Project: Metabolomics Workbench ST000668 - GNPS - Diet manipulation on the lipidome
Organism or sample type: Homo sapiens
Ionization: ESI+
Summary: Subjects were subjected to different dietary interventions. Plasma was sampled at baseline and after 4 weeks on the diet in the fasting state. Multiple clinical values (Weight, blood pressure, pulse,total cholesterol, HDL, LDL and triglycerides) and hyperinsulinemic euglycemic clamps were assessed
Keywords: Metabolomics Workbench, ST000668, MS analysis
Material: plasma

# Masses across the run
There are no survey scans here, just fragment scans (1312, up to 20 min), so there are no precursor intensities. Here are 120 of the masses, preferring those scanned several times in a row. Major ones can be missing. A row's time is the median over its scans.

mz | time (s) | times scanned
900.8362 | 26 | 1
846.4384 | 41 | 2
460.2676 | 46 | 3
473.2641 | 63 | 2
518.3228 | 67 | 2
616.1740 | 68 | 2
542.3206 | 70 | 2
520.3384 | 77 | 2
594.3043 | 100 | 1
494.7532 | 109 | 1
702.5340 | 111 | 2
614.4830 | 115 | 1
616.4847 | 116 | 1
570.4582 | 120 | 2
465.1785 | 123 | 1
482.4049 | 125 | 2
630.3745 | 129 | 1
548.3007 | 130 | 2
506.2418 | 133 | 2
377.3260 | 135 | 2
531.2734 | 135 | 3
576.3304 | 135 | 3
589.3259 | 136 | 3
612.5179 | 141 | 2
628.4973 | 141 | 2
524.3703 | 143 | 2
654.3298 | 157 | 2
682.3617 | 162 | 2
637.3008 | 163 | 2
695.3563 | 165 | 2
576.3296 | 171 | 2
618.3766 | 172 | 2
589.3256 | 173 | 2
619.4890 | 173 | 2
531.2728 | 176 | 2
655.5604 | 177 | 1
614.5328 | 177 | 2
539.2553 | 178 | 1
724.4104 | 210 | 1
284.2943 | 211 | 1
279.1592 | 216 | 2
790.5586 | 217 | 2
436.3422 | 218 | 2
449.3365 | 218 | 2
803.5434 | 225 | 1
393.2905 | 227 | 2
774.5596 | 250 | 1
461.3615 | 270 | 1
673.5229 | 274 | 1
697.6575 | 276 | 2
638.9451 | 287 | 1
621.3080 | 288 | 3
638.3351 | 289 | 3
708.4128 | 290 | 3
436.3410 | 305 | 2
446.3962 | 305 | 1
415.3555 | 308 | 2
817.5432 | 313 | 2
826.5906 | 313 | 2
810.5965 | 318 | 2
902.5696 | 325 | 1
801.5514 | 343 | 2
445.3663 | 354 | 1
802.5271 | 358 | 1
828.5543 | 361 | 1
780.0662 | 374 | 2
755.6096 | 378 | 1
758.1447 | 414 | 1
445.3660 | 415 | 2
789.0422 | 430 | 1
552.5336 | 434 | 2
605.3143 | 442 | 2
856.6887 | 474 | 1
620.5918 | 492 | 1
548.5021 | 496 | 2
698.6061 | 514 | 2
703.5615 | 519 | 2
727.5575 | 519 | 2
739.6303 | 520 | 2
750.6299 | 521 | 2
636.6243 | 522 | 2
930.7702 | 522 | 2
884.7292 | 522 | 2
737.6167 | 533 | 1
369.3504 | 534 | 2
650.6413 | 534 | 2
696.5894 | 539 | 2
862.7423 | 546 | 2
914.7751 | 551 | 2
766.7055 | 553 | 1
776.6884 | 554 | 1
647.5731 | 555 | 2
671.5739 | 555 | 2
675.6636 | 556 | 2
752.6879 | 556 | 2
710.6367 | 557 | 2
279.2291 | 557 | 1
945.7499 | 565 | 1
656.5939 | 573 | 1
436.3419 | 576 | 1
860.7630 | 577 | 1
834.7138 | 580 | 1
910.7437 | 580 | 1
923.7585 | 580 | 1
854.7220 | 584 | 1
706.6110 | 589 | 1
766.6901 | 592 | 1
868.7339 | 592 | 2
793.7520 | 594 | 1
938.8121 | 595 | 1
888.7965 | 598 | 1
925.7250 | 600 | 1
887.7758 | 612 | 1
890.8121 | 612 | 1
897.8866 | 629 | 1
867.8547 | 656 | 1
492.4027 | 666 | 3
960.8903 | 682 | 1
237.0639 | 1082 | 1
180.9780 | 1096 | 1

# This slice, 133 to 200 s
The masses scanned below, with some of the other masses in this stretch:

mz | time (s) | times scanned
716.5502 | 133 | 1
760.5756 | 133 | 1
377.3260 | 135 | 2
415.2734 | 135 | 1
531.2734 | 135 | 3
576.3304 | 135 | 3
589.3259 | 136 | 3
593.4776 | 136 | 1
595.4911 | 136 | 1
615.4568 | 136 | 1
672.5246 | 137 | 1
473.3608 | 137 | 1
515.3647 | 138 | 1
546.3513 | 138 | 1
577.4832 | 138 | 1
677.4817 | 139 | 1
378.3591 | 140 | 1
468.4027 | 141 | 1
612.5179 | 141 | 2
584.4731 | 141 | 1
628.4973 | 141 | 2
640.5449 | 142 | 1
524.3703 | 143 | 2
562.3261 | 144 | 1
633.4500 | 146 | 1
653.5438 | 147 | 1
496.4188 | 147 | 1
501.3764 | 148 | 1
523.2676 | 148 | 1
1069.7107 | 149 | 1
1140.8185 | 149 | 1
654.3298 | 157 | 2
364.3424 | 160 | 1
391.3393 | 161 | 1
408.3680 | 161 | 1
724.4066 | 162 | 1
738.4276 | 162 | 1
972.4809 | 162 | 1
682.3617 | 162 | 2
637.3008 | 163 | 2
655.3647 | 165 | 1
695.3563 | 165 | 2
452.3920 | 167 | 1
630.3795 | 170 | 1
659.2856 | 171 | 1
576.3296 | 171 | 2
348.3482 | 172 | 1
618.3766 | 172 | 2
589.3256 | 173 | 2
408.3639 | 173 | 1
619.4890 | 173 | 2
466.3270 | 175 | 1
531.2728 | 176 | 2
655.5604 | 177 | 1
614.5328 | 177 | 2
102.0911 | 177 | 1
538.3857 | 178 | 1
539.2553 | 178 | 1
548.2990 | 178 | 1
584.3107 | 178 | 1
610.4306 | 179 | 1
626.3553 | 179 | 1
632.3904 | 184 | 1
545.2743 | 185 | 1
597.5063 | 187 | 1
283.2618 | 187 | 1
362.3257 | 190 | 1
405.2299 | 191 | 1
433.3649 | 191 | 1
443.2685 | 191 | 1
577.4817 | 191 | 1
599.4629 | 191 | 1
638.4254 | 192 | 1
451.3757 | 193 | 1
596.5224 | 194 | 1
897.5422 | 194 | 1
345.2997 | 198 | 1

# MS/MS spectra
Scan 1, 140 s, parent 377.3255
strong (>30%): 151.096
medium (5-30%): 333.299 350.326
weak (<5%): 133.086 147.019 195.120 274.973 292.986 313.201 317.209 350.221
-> Tentative composition C21H45O5+. Class: Organooxygen compounds.
Fragment ions:
333.299 = C19H41O4+
151.096 = C6H15O4+
Ranked candidates for C21H44O5 [M+H]+:
2-[2-[2-(2-tridecoxyethoxy)ethoxy]ethoxy]ethanol, CCCCCCCCCCCCCOCCOCCOCCOCCO 0.42
not listed 0.58

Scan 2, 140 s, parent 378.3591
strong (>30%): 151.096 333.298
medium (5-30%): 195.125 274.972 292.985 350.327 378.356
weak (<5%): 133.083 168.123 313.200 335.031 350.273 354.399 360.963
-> Ion C21H48NO4+, likely [M+NH4]+ of C21H44O4; structure open.
Fragment ions:
378.356 = C21H48NO4+ precursor
333.298 = C19H41O4+
151.096 = C6H15O4+
Ranked candidates for C21H44O4 [M+NH4]+:
2-[2-(2-pentadecoxyethoxy)ethoxy]ethanol, CCCCCCCCCCCCCCCOCCOCCOCCO 0.42
not listed 0.58

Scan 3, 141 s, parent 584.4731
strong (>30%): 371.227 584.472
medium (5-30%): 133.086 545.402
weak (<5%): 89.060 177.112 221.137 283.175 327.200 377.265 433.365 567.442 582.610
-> Ion C30H66NO9+, likely [M+NH4]+ of C30H62O9; structure open.
Fragment ions:
584.472 = C30H66NO9+ precursor
371.227 = C16H35O9+
327.200 = C14H31O8+
177.112 = C8H17O4+
133.086 = C6H13O3+
89.060 = C4H9O2+
Ranked candidates for C30H62O9 [M+NH4]+:
CCCCCCCCCCCCCCOCCOCCOCCOCCOCCOCCOCCOCCO 0.43
CCCCCCCCCCCCC(C)OCCOCCOCCOCCOCCOCCOCCOCCO (in silico) 0.05
not listed 0.52

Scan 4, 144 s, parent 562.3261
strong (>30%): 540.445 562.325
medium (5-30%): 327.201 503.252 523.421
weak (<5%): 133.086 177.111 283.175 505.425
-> Tentative composition C26H54KNO7P+. This ion alone may not settle the call. Much of the strong signal is not assigned to this ion.

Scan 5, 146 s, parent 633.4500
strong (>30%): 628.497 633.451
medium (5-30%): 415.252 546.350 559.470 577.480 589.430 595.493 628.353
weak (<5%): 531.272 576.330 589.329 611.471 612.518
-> Tentative composition C32H66NaO10+. This ion alone may not settle the call. Much of the strong signal is not assigned to this ion.

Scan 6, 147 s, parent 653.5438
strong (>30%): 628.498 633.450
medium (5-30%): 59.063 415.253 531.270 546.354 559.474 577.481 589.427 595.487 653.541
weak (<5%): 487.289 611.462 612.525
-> Tentative composition C38H73N2O6+. This ion alone may not settle the call. Much of the strong signal is not assigned to this ion.

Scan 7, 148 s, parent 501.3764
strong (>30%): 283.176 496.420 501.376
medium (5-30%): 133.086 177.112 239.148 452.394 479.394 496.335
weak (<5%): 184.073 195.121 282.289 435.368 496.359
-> Tentative composition C26H54NaO7+.

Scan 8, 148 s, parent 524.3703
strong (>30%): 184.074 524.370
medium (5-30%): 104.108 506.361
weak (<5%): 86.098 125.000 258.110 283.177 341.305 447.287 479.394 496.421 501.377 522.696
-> Fragments are those of a lysophosphatidylcholine. Mass fits LPC 18:0, C26H54NO7P, as [M+H]+. Branching and the place of the chain on the backbone are not determined.
Fragment ions:
524.370 = C26H55NO7P+ precursor
506.361 = C26H53NO6P+
341.305 = C21H41O3+
184.074 = C5H15NO4P+
125.000 = C2H6O4P+

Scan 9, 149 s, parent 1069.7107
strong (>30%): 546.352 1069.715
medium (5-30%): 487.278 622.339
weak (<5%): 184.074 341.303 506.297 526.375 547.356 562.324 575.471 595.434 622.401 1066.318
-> The ion is C52H108N2NaO14P2+. This ion alone may not settle the call.

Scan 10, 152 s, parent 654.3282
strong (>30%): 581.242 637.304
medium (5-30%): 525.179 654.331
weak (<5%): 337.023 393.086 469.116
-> [M+NH4]+ of C33H50O8P2; best candidate, uncertain: CC(C)(C)c1ccc(OP2(=O)OCC3(CO2)COP(=O)(Oc2ccc(C(C)(C)C)cc2C(C)(C)C)OC3)c(C(C)(C)C)c1.
Fragment ions:
654.331 = C33H54NO8P2+ precursor
637.304 = C33H51O8P2+
581.242 = C29H43O8P2+
525.179 = C25H35O8P2+
Ranked candidates for C33H50O8P2 [M+NH4]+:
CC(C)(C)c1ccc(OP2(=O)OCC3(CO2)COP(=O)(Oc2ccc(C(C)(C)C)cc2C(C)(C)C)OC3)c(C(C)(C)C)c1 0.63
not listed 0.37

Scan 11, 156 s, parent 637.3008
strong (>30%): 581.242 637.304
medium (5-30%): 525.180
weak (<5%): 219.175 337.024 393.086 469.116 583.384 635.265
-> Tentative composition C33H51O8P2+. This ion alone may not settle the call.
Fragment ions:
637.304 = C33H51O8P2+ precursor
581.242 = C29H43O8P2+
525.180 = C25H35O8P2+
469.116 = C21H27O8P2+
393.086 = C15H23O8P2+
337.024 = C11H15O8P2+

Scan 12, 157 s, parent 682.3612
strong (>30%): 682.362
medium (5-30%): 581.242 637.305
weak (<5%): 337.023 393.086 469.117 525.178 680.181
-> Losses from the precursor: C2H7N to 637.305. Tentative formulas, best first: C31H56NO15+, score 0.28.

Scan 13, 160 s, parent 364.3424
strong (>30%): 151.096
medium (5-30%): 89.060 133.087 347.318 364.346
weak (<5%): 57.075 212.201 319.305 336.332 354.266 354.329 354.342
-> Tentatively 2-[2-(2-tetradecoxyethoxy)ethoxy]ethanol, CCCCCCCCCCCCCCOCCOCCOCCO or a related isomer (C20H42O4, [M+NH4]+). Class: Organooxygen compounds.
Fragment ions:
364.346 = C20H46NO4+ precursor
347.318 = C20H43O4+
151.096 = C6H15O4+

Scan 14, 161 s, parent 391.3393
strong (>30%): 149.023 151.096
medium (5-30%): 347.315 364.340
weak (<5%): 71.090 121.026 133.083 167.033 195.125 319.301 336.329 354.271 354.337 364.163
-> Tentatively 2-[2-[2-(2-tetradecoxyethoxy)ethoxy]ethoxy]ethanol, CCCCCCCCCCCCCCOCCOCCOCCOCCO or a related isomer (C22H46O5, [M+H]+). This scan alone may not settle the call.
Fragment ions:
347.315 = C20H43O4+
151.096 = C6H15O4+

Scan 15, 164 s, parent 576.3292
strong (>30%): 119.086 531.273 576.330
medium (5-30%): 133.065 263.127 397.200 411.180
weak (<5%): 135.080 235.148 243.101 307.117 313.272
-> Losses from the precursor: C2H7N to 531.273. Low-mass fragments fit 119.086 C9H11+. Tentative formulas, best first: C28H51NO9P+, score 0.32; C35H46NO6+, score 0.25.

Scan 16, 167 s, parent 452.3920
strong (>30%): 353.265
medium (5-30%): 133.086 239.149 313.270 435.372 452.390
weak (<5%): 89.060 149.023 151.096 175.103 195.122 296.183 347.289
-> Ion C24H54NO6+, likely [M+NH4]+ of C24H50O6; structure open. Much of the strong signal is not assigned to this ion.

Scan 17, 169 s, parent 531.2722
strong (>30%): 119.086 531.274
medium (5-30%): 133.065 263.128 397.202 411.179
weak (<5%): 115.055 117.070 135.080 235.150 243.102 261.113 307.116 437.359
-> Tentative composition C33H39O6+. This ion alone may not settle the call.
Fragment ions:
531.274 = C33H39O6+ precursor
411.179 = C24H27O6+
397.202 = C24H29O5+
307.116 = C16H19O6+
263.128 = C15H19O4+
133.065 = C9H9O+
119.086 = C9H11+

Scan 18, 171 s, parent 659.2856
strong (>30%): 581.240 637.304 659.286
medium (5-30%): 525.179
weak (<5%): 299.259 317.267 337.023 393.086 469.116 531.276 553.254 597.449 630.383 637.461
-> Tentative composition C33H50NaO8P2+.

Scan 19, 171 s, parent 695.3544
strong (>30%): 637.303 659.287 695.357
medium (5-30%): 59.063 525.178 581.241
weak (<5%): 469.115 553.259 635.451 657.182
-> Tentative composition C35H57N2O8P2+. This ion alone may not settle the call. Much of the strong signal is not assigned to this ion.

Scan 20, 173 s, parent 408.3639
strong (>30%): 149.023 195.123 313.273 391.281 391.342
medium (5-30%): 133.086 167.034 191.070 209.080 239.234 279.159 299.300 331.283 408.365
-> The ion is C22H50NO5+.

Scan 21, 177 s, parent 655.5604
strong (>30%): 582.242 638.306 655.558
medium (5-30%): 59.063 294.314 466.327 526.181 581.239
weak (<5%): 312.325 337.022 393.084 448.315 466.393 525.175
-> Tentative composition C38H75N2O6+. This ion alone may not settle the call. Much of the strong signal is not assigned to this ion.

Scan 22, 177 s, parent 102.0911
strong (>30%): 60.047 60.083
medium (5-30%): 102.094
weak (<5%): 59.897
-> Tentative composition C5H12NO+. Much of the strong signal is not assigned to this ion.

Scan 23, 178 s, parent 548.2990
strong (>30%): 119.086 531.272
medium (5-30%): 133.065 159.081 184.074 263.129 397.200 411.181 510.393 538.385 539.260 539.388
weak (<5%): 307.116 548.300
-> Ion C33H42NO6+, likely [M+NH4]+ of C33H38O6; structure open. This scan alone may not settle the call.
Fragment ions:
548.300 = C33H42NO6+ precursor
531.272 = C33H39O6+
411.181 = C24H27O6+
397.200 = C24H29O5+
263.129 = C15H19O4+
159.081 = C11H11O+
133.065 = C9H9O+
119.086 = C9H11+

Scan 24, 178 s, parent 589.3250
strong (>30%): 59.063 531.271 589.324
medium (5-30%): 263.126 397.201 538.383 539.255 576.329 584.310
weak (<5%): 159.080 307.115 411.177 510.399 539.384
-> Tentative composition C35H45N2O6+. This ion alone may not settle the call.
Fragment ions:
589.324 = C35H45N2O6+ precursor
531.271 = C33H39O6+
397.201 = C24H29O5+
263.126 = C10H19N2O6+

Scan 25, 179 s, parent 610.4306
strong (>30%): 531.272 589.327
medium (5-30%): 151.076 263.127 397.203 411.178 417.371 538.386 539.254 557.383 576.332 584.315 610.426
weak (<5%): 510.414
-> Tentative composition C34H60NO8+. This scan alone may not settle the call. Much of the strong signal is not assigned to this ion.

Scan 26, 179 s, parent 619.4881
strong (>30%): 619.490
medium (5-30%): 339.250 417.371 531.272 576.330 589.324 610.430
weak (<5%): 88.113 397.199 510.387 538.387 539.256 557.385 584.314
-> The ion is C36H68NaO6+. This ion alone may not settle the call.

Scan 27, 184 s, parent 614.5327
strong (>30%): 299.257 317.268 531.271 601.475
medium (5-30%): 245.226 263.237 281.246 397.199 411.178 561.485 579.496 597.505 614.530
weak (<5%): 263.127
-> Tentative composition C36H72NO6+.
Fragment ions:
614.530 = C36H72NO6+ precursor
597.505 = C36H69O6+
579.496 = C36H67O5+
561.485 = C36H65O4+
317.268 = C18H37O4+
299.257 = C18H35O3+
281.246 = C18H33O2+
263.237 = C18H31O+
245.226 = C18H29+

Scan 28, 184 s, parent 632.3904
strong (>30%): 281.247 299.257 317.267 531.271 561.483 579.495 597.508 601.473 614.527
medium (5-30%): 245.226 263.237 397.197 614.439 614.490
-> Tentative formulas, best first: C39H54NO6+, score 0.08.

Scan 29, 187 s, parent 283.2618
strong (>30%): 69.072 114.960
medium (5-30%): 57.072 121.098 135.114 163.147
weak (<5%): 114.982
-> The ion is C18H35O2+. This scan alone may not settle the call. Much of the strong signal is not assigned to this ion.

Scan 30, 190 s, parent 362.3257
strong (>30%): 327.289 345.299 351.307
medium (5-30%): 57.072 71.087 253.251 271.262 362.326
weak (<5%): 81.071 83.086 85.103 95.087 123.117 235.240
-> Probably MG 17:0, C20H40O4, as [M+NH4]+.
Fragment ions:
362.326 = C20H44NO4+ precursor
345.299 = C20H41O4+
327.289 = C20H39O3+
271.262 = C17H35O2+
253.251 = C17H33O+

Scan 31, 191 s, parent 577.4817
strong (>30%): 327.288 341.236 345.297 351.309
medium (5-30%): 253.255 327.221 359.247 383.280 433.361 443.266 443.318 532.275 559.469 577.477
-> Tentative composition C36H65O5+. This scan alone may not settle the call.

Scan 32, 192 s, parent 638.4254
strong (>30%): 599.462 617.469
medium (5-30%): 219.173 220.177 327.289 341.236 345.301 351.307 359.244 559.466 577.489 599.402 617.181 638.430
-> Tentative composition C36H56N5O5+. This ion alone may not settle the call. Much of the strong signal is not assigned to this ion.

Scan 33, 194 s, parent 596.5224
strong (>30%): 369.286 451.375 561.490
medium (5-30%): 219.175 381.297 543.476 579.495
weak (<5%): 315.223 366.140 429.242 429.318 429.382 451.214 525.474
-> Tentative composition C36H70NO5+. This ion alone may not settle the call.
Fragment ions:
579.495 = C36H67O5+
561.490 = C36H65O4+
543.476 = C36H63O3+
219.175 = C15H23O+

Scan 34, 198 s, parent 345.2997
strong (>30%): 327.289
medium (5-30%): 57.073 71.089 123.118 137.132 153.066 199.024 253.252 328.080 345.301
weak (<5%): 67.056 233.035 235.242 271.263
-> Tentatively the lipid MG 17:0 (C20H40O4, [M+H]+).
Fragment ions:
345.301 = C20H41O4+ precursor
327.289 = C20H39O3+
253.252 = C17H33O+
235.242 = C17H31+
137.132 = C10H17+
123.118 = C9H15+

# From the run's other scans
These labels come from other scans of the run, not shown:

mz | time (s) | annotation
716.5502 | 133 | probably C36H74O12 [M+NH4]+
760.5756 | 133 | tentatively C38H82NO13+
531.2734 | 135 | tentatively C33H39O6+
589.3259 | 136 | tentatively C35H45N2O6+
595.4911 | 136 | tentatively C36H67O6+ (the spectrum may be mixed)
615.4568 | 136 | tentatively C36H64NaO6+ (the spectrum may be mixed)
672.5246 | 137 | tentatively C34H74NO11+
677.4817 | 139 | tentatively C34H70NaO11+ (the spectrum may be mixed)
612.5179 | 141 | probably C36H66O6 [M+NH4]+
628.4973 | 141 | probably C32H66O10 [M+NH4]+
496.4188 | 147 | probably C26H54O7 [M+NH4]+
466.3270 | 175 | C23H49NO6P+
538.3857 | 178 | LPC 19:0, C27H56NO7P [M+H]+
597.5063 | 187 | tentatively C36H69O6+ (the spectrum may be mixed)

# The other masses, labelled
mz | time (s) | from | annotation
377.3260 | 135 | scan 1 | tentatively C21H45O5+
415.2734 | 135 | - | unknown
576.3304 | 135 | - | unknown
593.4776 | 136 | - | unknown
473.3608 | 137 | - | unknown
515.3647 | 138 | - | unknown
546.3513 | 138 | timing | probably [M+Na]+ of the molecule that gives 524.3703 (LPC 18:0)
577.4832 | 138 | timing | probably [M+H-H2O]+ of the molecule that gives 612.5179 (C36H66O6)
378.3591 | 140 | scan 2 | probably C21H44O4 [M+NH4]+
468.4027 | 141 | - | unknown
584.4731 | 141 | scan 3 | probably C30H62O9 [M+NH4]+
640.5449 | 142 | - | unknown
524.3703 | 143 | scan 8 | LPC 18:0, C26H54NO7P [M+H]+
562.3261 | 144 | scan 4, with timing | probably [M+K]+ of the molecule that gives 524.3703 (LPC 18:0)
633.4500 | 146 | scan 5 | tentatively C32H66NaO10+ (the spectrum may be mixed)
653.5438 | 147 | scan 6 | tentatively C38H73N2O6+ (the spectrum may be mixed)
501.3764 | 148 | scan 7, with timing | probably [M+Na]+ of the molecule that gives 496.4188 (C26H54O7)
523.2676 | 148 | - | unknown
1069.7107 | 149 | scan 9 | probably C52H108N2NaO14P2+
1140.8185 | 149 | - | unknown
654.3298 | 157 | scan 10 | tentatively CC(C)(C)c1ccc(OP2(=O)OCC3(CO2)COP(=O)(Oc2ccc(C(C)(C)C)cc2C(C)(C)C)OC3)c(C(C)(C)C)c1, C33H50O8P2 [M+NH4]+, usually a lab contaminant
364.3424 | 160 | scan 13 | tentatively 2-[2-(2-tetradecoxyethoxy)ethoxy]ethanol or an isomer, C20H42O4 [M+NH4]+, usually a lab contaminant
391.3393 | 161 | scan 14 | tentatively 2-[2-[2-(2-tetradecoxyethoxy)ethoxy]ethoxy]ethanol or an isomer, C22H46O5 [M+H]+, usually a lab contaminant
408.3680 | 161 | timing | probably [M+NH4]+ of the molecule that gives 391.3393 (C22H46O5), usually a lab contaminant
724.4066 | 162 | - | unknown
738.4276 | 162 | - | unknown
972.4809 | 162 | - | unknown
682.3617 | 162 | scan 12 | unknown
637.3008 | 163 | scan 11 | tentatively C33H51O8P2+
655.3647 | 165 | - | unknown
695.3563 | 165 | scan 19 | tentatively C35H57N2O8P2+ (the spectrum may be mixed)
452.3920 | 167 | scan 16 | probably C24H50O6 [M+NH4]+ (the spectrum may be mixed)
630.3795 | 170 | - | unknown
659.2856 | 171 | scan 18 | tentatively C33H50NaO8P2+
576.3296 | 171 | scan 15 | unknown
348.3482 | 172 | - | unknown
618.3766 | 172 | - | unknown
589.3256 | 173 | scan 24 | tentatively C35H45N2O6+
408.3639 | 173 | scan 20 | probably C22H50NO5+
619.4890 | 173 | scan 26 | probably C36H68NaO6+
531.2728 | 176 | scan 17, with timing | probably [M+H]+ of the molecule that gives 548.2990 (C33H38O6)
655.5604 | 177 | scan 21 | tentatively C38H75N2O6+ (the spectrum may be mixed)
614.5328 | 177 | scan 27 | tentatively C36H72NO6+
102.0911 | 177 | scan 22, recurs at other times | tentatively C5H12NO+ (the spectrum may be mixed) (perhaps background, or a peak's tail)
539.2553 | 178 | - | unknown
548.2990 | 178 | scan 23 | probably C33H38O6 [M+NH4]+
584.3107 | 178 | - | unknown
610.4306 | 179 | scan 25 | tentatively C34H60NO8+ (the spectrum may be mixed)
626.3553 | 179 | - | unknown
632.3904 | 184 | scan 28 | unknown
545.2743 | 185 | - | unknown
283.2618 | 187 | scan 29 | probably C18H35O2+ (the spectrum may be mixed)
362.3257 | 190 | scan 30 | likely MG 17:0, C20H40O4 [M+NH4]+
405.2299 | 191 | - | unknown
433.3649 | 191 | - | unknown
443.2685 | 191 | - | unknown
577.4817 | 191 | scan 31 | tentatively C36H65O5+
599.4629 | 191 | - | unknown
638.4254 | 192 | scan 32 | tentatively C36H56N5O5+ (the spectrum may be mixed)
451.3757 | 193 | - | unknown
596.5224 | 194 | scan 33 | tentatively C36H70NO5+
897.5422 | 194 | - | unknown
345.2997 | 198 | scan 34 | tentatively MG 17:0, C20H40O4 [M+H]+

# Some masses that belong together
- At 141 s, 2 masses probably come from one molecule, C36H66O6: 612.5179 [M+NH4]+ and 577.4832 [M+H-H2O]+.
- At 143 s, 3 masses probably come from one molecule, LPC 18:0 (C26H54NO7P): 524.3703 [M+H]+, 546.3513 [M+Na]+ and 562.3261 [M+K]+.
- At 147 s, 2 masses probably come from one molecule, C26H54O7: 496.4188 [M+NH4]+ and 501.3764 [M+Na]+.
- At 161 s, 2 masses probably come from one molecule, tentatively 2-[2-[2-(2-tetradecoxyethoxy)ethoxy]ethoxy]ethanol or an isomer (C22H46O5), usually a lab contaminant: 391.3393 [M+H]+ and 408.3680 [M+NH4]+.
- At 178 s, 2 masses probably come from one molecule, C33H38O6: 548.2990 [M+NH4]+ and 531.2728 [M+H]+.